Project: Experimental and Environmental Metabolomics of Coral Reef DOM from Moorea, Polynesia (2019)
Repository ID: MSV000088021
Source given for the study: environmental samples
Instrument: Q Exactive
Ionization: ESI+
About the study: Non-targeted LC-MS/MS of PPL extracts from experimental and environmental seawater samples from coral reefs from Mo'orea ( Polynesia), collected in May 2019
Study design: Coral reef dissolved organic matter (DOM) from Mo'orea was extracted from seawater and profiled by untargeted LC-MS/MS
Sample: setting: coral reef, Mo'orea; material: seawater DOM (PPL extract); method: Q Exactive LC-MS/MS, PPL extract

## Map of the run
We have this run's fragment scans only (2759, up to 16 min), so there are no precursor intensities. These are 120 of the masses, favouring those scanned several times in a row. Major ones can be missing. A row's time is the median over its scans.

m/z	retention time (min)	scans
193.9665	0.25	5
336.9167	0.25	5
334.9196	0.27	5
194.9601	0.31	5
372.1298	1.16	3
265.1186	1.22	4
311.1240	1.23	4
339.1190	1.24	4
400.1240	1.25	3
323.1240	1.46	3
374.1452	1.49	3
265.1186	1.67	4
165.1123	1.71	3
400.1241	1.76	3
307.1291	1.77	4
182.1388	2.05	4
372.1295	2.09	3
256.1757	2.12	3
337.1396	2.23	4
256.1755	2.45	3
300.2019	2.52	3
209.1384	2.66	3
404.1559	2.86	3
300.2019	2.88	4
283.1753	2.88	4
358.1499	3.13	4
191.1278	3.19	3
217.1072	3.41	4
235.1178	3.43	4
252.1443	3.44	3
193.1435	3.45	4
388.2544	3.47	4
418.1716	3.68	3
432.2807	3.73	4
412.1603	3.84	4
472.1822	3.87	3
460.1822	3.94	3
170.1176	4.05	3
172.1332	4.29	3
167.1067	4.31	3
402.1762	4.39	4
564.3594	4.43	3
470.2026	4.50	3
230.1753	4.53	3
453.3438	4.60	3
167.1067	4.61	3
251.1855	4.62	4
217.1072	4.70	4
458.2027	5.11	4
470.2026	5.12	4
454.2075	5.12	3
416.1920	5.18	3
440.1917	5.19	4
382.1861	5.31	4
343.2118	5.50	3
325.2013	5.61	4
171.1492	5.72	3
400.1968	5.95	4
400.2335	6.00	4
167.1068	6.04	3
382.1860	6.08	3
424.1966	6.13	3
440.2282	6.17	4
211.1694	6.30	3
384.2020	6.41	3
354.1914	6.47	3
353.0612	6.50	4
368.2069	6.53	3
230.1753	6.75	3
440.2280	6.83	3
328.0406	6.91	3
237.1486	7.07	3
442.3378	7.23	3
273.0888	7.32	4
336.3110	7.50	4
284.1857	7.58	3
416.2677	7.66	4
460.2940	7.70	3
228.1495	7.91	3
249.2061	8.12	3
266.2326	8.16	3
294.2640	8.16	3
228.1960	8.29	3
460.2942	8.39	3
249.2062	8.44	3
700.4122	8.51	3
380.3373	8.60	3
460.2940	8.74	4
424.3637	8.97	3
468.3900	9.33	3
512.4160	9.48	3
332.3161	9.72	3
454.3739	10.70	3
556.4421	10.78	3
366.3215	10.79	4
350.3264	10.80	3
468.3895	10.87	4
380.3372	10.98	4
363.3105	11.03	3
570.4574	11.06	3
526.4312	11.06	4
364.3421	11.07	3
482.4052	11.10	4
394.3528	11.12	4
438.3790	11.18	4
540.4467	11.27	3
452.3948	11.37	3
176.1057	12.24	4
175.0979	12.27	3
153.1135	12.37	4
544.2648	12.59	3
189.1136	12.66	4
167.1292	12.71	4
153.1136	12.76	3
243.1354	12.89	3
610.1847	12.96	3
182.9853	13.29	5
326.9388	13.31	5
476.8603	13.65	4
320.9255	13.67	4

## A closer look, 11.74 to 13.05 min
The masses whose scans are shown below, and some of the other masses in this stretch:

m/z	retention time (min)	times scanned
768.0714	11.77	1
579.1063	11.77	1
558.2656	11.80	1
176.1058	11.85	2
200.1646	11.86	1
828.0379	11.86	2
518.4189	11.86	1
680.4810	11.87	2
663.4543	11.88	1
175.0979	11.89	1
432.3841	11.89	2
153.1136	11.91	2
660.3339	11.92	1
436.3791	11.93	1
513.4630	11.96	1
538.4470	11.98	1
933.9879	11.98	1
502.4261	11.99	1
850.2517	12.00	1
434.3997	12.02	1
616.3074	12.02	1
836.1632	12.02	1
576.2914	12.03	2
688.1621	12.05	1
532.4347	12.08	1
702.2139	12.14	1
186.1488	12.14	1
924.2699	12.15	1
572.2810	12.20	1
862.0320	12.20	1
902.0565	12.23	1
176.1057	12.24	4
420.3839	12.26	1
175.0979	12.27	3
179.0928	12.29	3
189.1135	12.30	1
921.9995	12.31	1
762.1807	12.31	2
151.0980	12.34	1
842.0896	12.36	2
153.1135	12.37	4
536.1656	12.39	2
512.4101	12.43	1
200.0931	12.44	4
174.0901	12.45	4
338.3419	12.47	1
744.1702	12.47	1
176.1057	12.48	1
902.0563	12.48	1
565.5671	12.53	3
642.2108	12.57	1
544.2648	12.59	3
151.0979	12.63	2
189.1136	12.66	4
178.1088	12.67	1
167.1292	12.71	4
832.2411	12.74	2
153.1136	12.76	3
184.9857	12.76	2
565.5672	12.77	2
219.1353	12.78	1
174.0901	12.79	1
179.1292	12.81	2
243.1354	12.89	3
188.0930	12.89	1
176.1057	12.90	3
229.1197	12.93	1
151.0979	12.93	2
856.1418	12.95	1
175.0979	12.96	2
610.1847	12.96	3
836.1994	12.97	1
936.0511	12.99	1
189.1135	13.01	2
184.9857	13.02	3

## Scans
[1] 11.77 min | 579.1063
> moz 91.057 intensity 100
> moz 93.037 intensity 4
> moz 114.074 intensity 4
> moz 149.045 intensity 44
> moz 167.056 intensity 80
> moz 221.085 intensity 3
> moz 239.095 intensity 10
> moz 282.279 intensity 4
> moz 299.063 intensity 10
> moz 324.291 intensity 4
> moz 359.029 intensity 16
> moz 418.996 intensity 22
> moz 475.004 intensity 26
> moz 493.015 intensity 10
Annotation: Reads as siloxane background ion.

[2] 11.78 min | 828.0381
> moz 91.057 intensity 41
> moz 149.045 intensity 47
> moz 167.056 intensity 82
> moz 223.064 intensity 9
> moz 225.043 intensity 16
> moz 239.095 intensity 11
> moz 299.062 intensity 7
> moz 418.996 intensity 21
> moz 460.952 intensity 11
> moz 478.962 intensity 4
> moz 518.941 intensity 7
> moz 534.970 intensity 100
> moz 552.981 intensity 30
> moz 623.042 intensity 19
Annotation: Reads as siloxane background ion.

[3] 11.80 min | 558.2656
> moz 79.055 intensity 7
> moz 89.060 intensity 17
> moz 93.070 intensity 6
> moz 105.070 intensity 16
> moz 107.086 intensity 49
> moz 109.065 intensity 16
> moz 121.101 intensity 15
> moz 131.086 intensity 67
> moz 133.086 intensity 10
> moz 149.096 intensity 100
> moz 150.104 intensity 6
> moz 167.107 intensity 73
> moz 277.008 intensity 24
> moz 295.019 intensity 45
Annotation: Ranked ion formulas (unconfirmed): C25H40N3O11+, score 0.14. Fragments with one fitting formula: 167.107 C10H15O2+, 149.096 C10H13O+, 133.086 C6H13O3+, 131.086 C10H11+, 121.101 C9H13+, 109.065 C7H9O+, 107.086 C8H11+, 105.070 C8H9+, 93.070 C7H9+, 89.060 C4H9O2+, 79.055 C6H7+.

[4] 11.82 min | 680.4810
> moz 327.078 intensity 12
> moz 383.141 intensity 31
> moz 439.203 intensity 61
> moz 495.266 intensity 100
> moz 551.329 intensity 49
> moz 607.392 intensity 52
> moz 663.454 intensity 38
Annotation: [M+NH4]+ of C42H63O4P, probably Tris(2,4-di-tert-butylphenyl)phosphate, CC(C)(C)c1ccc(OP(=O)(Oc2ccc(C(C)(C)C)cc2C(C)(C)C)Oc2ccc(C(C)(C)C)cc2C(C)(C)C)c(C(C)(C)C)c1. Class: Organic phosphoric acids and derivatives.
Fragment ions: 327.078: C18H16O4P+; 383.141: C22H24O4P+; 439.203: C26H32O4P+; 495.266: C30H40O4P+ loss of C12H27N; 551.329: C34H48O4P+ loss of C8H19N; 607.392: C38H56O4P+ loss of C4H11N; 663.454: C42H64O4P+ loss of NH3
Ranked candidates for C42H63O4P [M+NH4]+: Tris(2,4-di-tert-butylphenyl)phosphate, CC(C)(C)c1ccc(OP(=O)(Oc2ccc(C(C)(C)C)cc2C(C)(C)C)Oc2ccc(C(C)(C)C)cc2C(C)(C)C)c(C(C)(C)C)c1: 0.84; not listed: 0.16

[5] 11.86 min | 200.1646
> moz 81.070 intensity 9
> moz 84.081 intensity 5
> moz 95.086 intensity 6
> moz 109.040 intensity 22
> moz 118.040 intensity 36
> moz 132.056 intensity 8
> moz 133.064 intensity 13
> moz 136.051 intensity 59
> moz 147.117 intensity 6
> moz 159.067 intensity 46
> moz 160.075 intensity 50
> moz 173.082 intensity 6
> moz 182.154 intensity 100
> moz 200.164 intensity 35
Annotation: Ion C11H22NO2+, likely [M+H]+ of C11H21NO2; structure open. Much of the strong signal is not assigned to this ion.

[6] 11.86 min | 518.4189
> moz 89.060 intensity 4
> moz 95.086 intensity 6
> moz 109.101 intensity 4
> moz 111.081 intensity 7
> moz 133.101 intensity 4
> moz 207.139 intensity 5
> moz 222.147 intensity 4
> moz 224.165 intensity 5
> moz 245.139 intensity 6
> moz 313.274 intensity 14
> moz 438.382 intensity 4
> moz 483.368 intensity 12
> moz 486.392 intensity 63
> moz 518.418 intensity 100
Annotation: Reads as siloxane background ion. A better scan would help confirm this.

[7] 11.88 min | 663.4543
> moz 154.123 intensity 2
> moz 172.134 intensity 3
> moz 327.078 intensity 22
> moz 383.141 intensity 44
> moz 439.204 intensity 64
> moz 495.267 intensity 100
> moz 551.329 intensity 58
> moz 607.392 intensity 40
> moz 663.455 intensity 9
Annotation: Comes out with scan 4, and together they fit one molecule, C42H63O4P, as [M+NH4]+ there and [M+H]+ here. [M+H]+, C42H63O4P, CC(C)(C)c1ccc(OP(=O)(Oc2ccc(C(C)(C)C)cc2C(C)(C)C)Oc2ccc(C(C)(C)C)cc2C(C)(C)C)c(C(C)(C)C)c1, Tris(2,4-di-tert-butylphenyl)phosphate [level 2]. (Organic phosphoric acids and derivatives).
Fragment ions: 383.141: C22H24O4P+; 439.204: C26H32O4P+; 495.267: C30H40O4P+ loss of C12H24; 551.329: C34H48O4P+ loss of C8H16; 607.392: C38H56O4P+ loss of C4H8; 663.455: C42H64O4P+ precursor

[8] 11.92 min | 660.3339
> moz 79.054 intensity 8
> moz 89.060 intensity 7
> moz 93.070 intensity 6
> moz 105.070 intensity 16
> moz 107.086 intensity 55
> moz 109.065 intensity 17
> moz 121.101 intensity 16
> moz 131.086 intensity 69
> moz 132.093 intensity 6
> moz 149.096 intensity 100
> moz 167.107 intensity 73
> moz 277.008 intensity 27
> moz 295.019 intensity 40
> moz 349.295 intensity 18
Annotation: Ranked ion formulas (unconfirmed): C30H50N3O13+, score 0.10. Fragments with one fitting formula: 149.096 C10H13O+, 131.086 C10H11+, 121.101 C9H13+, 109.065 C7H9O+, 107.086 C8H11+, 105.070 C8H9+, 93.070 C7H9+, 89.060 C4H9O2+, 79.054 C6H7+.

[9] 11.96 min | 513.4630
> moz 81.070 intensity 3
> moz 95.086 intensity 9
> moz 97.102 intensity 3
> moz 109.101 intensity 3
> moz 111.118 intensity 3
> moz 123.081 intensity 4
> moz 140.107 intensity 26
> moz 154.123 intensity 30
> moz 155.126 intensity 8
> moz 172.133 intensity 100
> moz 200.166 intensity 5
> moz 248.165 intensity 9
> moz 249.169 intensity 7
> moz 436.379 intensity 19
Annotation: Ion formula probably C30H61N2O4+.
Fragment ions: 95.086: C7H11+; 123.081: C8H11O+; 140.107: C8H14NO+; 154.123: C9H16NO+; 172.133: C9H18NO2+; 248.165: C15H22NO2+; 436.379: C27H50NO3+

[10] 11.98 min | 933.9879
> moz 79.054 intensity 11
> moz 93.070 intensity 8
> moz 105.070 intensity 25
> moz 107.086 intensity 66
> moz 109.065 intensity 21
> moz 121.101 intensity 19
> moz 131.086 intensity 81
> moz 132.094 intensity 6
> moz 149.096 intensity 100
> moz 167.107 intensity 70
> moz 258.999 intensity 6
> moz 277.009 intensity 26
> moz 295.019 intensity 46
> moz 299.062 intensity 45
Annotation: Fragments with one fitting formula: 167.107 C10H15O2+, 149.096 C10H13O+, 131.086 C10H11+, 121.101 C9H13+, 109.065 C7H9O+, 107.086 C8H11+, 105.070 C8H9+, 93.070 C7H9+, 79.054 C6H7+.

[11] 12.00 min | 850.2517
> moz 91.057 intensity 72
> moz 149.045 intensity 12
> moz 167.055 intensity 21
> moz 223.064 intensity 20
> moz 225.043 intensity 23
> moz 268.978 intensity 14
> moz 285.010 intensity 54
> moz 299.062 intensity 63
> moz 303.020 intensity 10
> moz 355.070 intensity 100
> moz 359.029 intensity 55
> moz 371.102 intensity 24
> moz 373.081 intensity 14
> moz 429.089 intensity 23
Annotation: Reads as siloxane background ion.

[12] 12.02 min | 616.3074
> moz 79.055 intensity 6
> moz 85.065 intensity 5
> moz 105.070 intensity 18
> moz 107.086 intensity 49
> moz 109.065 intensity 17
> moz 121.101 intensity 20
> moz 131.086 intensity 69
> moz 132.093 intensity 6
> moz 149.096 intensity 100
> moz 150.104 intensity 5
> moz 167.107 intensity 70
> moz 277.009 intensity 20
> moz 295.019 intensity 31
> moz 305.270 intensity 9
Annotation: Ranked ion formulas (unconfirmed): C24H52NNaO13P+, score 0.09. Fragments with one fitting formula: 167.107 C10H15O2+, 149.096 C10H13O+, 131.086 C10H11+, 121.101 C9H13+, 109.065 C7H9O+, 107.086 C8H11+, 105.070 C8H9+, 85.065 C5H9O+, 79.055 C6H7+.

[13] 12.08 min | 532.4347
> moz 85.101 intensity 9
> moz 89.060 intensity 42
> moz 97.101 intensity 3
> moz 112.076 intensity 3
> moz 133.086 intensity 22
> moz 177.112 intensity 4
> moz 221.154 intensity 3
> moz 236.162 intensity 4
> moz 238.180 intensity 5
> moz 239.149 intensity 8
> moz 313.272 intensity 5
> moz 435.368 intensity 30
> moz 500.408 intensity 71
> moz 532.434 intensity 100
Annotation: Ion formula probably C33H58NO4+. A better scan would help confirm this.

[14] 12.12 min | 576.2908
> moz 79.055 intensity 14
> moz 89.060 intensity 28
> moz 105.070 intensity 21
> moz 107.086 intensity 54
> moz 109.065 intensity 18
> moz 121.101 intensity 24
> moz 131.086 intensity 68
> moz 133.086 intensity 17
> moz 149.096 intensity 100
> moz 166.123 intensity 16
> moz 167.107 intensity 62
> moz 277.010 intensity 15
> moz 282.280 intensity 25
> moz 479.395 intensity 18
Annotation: Fragments with one fitting formula: 166.123 C10H16NO+, 149.096 C10H13O+, 133.086 C6H13O3+, 131.086 C10H11+, 121.101 C9H13+, 109.065 C7H9O+, 107.086 C8H11+, 105.070 C8H9+, 89.060 C4H9O2+, 79.055 C6H7+.

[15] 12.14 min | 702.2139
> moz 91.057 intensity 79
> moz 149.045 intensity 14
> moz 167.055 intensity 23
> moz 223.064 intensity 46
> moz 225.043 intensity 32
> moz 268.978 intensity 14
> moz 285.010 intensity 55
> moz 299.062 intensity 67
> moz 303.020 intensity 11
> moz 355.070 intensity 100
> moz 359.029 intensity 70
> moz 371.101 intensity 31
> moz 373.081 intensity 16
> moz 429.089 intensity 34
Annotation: Reads as siloxane background ion.

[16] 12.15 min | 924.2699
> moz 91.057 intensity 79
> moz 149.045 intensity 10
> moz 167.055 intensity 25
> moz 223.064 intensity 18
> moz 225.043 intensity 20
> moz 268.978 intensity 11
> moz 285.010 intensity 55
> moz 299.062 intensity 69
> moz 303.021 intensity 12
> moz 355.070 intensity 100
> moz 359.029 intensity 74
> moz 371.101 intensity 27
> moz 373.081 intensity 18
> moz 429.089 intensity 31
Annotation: Reads as siloxane background ion.

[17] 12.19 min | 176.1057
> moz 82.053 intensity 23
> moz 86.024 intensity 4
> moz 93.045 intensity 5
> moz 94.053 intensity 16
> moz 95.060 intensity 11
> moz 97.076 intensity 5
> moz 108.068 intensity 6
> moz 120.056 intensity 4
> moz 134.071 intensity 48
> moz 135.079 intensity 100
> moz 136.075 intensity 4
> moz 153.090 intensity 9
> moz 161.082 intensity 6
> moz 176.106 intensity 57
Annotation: Fragments with one fitting formula: 161.082 C8H9N4+, 134.071 C7H8N3+.

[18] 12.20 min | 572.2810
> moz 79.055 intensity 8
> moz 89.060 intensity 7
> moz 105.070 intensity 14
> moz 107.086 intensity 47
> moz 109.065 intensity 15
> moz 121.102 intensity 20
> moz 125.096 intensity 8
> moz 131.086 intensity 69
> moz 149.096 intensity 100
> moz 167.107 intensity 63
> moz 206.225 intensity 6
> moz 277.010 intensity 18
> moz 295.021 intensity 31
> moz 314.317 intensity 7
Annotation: Fragments with one fitting formula: 167.107 C10H15O2+, 149.096 C10H13O+, 131.086 C10H11+, 125.096 C8H13O+, 121.102 C9H13+, 109.065 C7H9O+, 107.086 C8H11+, 105.070 C8H9+, 89.060 C4H9O2+, 79.055 C6H7+.

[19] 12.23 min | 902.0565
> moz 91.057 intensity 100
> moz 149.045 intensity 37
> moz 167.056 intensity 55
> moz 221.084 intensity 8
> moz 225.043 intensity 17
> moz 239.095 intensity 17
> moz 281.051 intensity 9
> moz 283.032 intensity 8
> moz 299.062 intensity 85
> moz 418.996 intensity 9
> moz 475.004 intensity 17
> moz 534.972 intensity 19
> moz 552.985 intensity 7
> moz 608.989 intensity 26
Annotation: Reads as siloxane background ion.

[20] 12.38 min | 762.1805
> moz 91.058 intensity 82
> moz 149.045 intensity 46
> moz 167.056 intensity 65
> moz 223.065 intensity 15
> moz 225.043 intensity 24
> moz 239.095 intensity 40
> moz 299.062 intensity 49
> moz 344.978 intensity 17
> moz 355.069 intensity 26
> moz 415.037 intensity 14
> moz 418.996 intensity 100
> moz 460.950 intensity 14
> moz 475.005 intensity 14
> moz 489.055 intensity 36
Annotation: Reads as siloxane background ion.

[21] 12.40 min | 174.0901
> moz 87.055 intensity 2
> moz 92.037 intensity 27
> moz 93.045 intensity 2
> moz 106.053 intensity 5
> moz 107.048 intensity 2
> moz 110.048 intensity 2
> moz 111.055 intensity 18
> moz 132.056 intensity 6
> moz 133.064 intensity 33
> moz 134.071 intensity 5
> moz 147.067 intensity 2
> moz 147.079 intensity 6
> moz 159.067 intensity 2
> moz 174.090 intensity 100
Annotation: Precursor loses HCN to 147.079. Fragments with one fitting formula: 134.071 C7H8N3+, 132.056 C7H6N3+.

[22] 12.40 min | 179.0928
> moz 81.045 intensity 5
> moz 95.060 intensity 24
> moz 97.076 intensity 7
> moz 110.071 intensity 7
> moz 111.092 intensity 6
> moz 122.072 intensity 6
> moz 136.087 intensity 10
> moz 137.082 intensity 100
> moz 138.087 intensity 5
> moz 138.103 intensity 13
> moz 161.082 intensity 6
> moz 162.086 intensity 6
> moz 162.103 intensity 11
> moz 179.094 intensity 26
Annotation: Ion C8H11N4O+, likely [M+H]+ of C8H10N4O; structure open.
Fragment ions: 81.045: C4H5N2+ loss of C4H6N2O; 95.060: C5H7N2+ loss of C3H4N2O; 97.076: C5H9N2+ loss of C3H2N2O; 110.071: C5H8N3+ loss of C3H3NO; 111.092: C6H11N2+ loss of C2N2O; 122.072: C6H8N3+ loss of C2H3NO; 136.087: C7H10N3+ loss of HNCO; 137.082: C6H9N4+ loss of C2H2O; 161.082: C8H9N4+ loss of H2O; 179.094: C8H11N4O+ precursor

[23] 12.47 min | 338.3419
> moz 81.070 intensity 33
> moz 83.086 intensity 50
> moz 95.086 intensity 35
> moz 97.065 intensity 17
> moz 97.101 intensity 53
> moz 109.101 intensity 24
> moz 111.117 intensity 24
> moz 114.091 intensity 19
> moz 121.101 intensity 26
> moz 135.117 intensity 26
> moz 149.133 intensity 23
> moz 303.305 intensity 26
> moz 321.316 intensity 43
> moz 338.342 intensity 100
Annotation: Ion C22H44NO+, likely [M+H]+ of C22H43NO; structure open. Class: Fatty Acyls.
Fragment ions: 81.070: C6H9+; 83.086: C6H11+; 95.086: C7H11+; 97.065: C6H9O+; 97.101: C7H13+; 109.101: C8H13+; 111.117: C8H15+; 114.091: C6H12NO+; 121.101: C9H13+; 135.117: C10H15+; 149.133: C11H17+; 303.305: C22H39+ loss of H2O + NH3; 321.316: C22H41O+ loss of NH3; 338.342: C22H44NO+ precursor

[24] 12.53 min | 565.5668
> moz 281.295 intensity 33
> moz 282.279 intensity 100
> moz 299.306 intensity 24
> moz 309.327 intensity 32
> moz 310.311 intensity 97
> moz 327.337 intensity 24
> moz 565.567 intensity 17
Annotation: [M+H]+ of C36H72N2O2; probably N-[2-(hexadecanoylamino)ethyl]octadecanamide, CCCCCCCCCCCCCCCCCC(=O)NCCNC(=O)CCCCCCCCCCCCCCC or a near isomer. Class: Fatty Acyls.
Fragment ions: 281.295: C18H37N2+; 282.279: C18H36NO+; 299.306: C18H39N2O+; 309.327: C20H41N2+; 310.311: C20H40NO+; 327.337: C20H43N2O+; 565.567: C36H73N2O2+ precursor

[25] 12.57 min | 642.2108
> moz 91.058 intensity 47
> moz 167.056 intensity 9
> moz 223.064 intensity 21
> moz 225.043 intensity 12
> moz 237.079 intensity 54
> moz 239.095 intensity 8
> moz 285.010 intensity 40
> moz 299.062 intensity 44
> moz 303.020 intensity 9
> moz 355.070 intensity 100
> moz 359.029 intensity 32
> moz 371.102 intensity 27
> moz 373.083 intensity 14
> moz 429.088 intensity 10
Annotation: Reads as siloxane background ion.

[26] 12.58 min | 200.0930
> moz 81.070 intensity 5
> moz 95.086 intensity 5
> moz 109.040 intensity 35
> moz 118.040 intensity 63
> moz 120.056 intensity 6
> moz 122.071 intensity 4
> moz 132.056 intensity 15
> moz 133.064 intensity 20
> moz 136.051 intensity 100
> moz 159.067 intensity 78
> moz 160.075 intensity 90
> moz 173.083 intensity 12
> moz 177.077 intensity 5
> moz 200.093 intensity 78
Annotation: The ion is C10H10N5+.
Fragment ions: 118.040: C6H4N3+ loss of C4H6N2; 120.056: C6H6N3+ loss of C4H4N2; 122.071: C6H8N3+ loss of C4H2N2; 132.056: C7H6N3+ loss of C3H4N2; 133.064: C7H7N3+•; 159.067: C8H7N4+ loss of C2H3N; 160.075: C8H8N4+•; 173.083: C9H9N4+ loss of HCN; 200.093: C10H10N5+ precursor

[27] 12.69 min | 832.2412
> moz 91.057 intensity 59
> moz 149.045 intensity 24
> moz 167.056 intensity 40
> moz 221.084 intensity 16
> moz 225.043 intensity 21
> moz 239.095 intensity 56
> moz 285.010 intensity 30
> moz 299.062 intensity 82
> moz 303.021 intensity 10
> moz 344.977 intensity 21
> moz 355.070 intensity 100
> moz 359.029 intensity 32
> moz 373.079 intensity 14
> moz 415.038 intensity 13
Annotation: Reads as siloxane background ion.

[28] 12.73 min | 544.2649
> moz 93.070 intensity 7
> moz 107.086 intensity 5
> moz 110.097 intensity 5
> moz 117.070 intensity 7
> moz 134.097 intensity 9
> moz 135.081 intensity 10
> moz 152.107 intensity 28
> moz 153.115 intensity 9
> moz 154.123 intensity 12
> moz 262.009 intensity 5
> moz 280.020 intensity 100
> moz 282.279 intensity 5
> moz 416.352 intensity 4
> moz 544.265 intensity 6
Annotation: Fragments with one fitting formula: 154.123 C9H16NO+, 152.107 C9H14NO+, 135.081 C9H11O+, 134.097 C9H12N+, 117.070 C9H9+, 110.097 C7H12N+, 107.086 C8H11+, 93.070 C7H9+.

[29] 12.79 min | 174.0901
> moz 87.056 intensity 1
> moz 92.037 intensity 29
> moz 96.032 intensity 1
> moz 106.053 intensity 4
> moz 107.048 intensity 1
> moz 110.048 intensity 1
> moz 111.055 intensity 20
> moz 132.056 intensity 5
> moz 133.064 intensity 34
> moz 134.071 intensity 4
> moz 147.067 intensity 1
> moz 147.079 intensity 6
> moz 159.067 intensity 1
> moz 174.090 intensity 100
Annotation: Precursor loses HCN to 147.079. Fragments with one fitting formula: 134.071 C7H8N3+, 132.056 C7H6N3+.

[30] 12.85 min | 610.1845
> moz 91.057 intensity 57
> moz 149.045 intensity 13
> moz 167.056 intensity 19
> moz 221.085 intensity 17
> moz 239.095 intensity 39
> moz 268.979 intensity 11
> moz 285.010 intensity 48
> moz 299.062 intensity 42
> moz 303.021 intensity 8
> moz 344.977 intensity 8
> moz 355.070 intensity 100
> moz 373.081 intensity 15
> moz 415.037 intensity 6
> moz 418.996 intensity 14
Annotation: Reads as siloxane background ion.

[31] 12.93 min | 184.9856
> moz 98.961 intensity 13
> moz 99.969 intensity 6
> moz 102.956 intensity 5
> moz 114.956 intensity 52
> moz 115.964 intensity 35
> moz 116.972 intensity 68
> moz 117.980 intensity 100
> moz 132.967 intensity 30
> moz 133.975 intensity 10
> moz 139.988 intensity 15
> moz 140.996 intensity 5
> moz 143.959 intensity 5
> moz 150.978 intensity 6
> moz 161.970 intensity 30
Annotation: Reads as inorganic or metal-containing ion.

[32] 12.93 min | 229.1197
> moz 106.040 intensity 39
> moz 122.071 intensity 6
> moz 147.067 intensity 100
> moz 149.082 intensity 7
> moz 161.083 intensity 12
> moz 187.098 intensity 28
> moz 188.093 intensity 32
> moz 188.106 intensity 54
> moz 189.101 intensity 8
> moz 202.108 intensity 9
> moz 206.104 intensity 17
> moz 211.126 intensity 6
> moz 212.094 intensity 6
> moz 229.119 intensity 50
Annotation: Ion formula probably C11H13N6+.
Fragment ions: 106.040: C5H4N3+ loss of C6H9N3; 122.071: C6H8N3+ loss of C5H5N3; 147.067: C7H7N4+ loss of C4H6N2; 149.082: C7H9N4+ loss of C4H4N2; 161.083: C8H9N4+ loss of C3H4N2; 187.098: C10H11N4+ loss of CH2N2; 188.093: C9H10N5+ loss of C2H3N; 188.106: C10H12N4+•; 202.108: C10H12N5+ loss of HCN; 212.094: C11H10N5+ loss of NH3; 229.119: C11H13N6+ precursor

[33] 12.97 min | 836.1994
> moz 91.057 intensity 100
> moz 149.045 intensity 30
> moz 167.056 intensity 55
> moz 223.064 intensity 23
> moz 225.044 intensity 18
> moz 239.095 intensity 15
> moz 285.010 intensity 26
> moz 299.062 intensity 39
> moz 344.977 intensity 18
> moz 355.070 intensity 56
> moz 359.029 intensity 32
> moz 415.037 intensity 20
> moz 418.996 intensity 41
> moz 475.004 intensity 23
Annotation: Reads as siloxane background ion.

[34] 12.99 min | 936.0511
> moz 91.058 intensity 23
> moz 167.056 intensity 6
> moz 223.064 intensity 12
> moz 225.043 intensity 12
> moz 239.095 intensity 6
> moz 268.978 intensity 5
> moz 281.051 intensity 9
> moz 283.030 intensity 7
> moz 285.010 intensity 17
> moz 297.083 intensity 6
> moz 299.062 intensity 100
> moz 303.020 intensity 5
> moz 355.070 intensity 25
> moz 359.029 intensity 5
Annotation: Reads as siloxane background ion.

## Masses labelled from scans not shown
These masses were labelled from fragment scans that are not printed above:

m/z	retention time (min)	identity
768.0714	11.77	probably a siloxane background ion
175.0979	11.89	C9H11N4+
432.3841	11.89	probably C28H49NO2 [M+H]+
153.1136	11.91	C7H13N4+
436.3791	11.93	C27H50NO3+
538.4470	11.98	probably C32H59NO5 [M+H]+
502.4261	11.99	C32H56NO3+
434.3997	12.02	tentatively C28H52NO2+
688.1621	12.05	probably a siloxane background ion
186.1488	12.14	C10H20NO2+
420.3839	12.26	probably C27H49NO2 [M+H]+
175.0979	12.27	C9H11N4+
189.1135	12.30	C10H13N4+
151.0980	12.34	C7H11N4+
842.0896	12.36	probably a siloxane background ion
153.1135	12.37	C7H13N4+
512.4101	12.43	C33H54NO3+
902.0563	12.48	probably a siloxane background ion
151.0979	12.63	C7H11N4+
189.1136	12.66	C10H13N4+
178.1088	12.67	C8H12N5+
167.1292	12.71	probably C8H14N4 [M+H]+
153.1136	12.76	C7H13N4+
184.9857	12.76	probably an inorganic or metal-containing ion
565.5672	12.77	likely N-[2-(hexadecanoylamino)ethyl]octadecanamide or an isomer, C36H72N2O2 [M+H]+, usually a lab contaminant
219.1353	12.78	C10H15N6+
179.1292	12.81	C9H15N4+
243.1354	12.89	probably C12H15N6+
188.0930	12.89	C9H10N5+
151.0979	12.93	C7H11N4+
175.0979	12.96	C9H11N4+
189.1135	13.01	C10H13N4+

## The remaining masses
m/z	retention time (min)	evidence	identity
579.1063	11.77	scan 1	probably a siloxane background ion
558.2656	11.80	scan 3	no label
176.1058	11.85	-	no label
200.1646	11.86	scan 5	probably C11H21NO2 [M+H]+ (the spectrum may be mixed)
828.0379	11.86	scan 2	probably a siloxane background ion
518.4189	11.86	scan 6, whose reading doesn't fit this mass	no label
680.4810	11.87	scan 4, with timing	probably [M+NH4]+ of the molecule that gives 663.4543 (putatively Tris(2,4-di-tert-butylphenyl)phosphate), usually a lab contaminant
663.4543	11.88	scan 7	putatively Tris(2,4-di-tert-butylphenyl)phosphate, C42H63O4P [M+H]+, usually a lab contaminant
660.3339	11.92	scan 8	no label
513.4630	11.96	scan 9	tentatively C30H61N2O4+
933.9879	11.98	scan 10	no label
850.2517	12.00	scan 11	probably a siloxane background ion
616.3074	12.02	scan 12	no label
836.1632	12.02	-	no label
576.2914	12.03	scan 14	no label
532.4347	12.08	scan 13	tentatively C33H58NO4+
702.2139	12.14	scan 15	probably a siloxane background ion
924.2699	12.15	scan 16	probably a siloxane background ion
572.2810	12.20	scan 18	no label
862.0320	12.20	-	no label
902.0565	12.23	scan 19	probably a siloxane background ion
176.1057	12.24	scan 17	no label
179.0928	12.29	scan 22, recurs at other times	probably C8H10N4O [M+H]+ (perhaps background, or a peak's tail)
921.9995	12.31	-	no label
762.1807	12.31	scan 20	probably a siloxane background ion
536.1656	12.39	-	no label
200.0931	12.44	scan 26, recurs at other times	C10H10N5+ (perhaps background, or a peak's tail)
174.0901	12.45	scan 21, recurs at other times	no label (perhaps background, or a peak's tail)
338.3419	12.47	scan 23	probably C22H43NO [M+H]+
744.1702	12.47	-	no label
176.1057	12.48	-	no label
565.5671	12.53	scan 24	likely N-[2-(hexadecanoylamino)ethyl]octadecanamide or an isomer, C36H72N2O2 [M+H]+, usually a lab contaminant
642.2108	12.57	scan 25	probably a siloxane background ion
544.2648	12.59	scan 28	no label
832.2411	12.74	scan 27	probably a siloxane background ion
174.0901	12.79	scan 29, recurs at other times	no label (perhaps background, or a peak's tail)
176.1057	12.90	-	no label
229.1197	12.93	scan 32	tentatively C11H13N6+
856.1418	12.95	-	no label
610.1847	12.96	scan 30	probably a siloxane background ion
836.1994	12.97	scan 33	probably a siloxane background ion
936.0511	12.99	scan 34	probably a siloxane background ion
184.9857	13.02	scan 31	probably an inorganic or metal-containing ion

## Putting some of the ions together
- At 11.88 min, 2 masses probably come from one molecule, putatively Tris(2,4-di-tert-butylphenyl)phosphate (C42H63O4P), usually a lab contaminant: 663.4543 [M+H]+ and 680.4810 [M+NH4]+.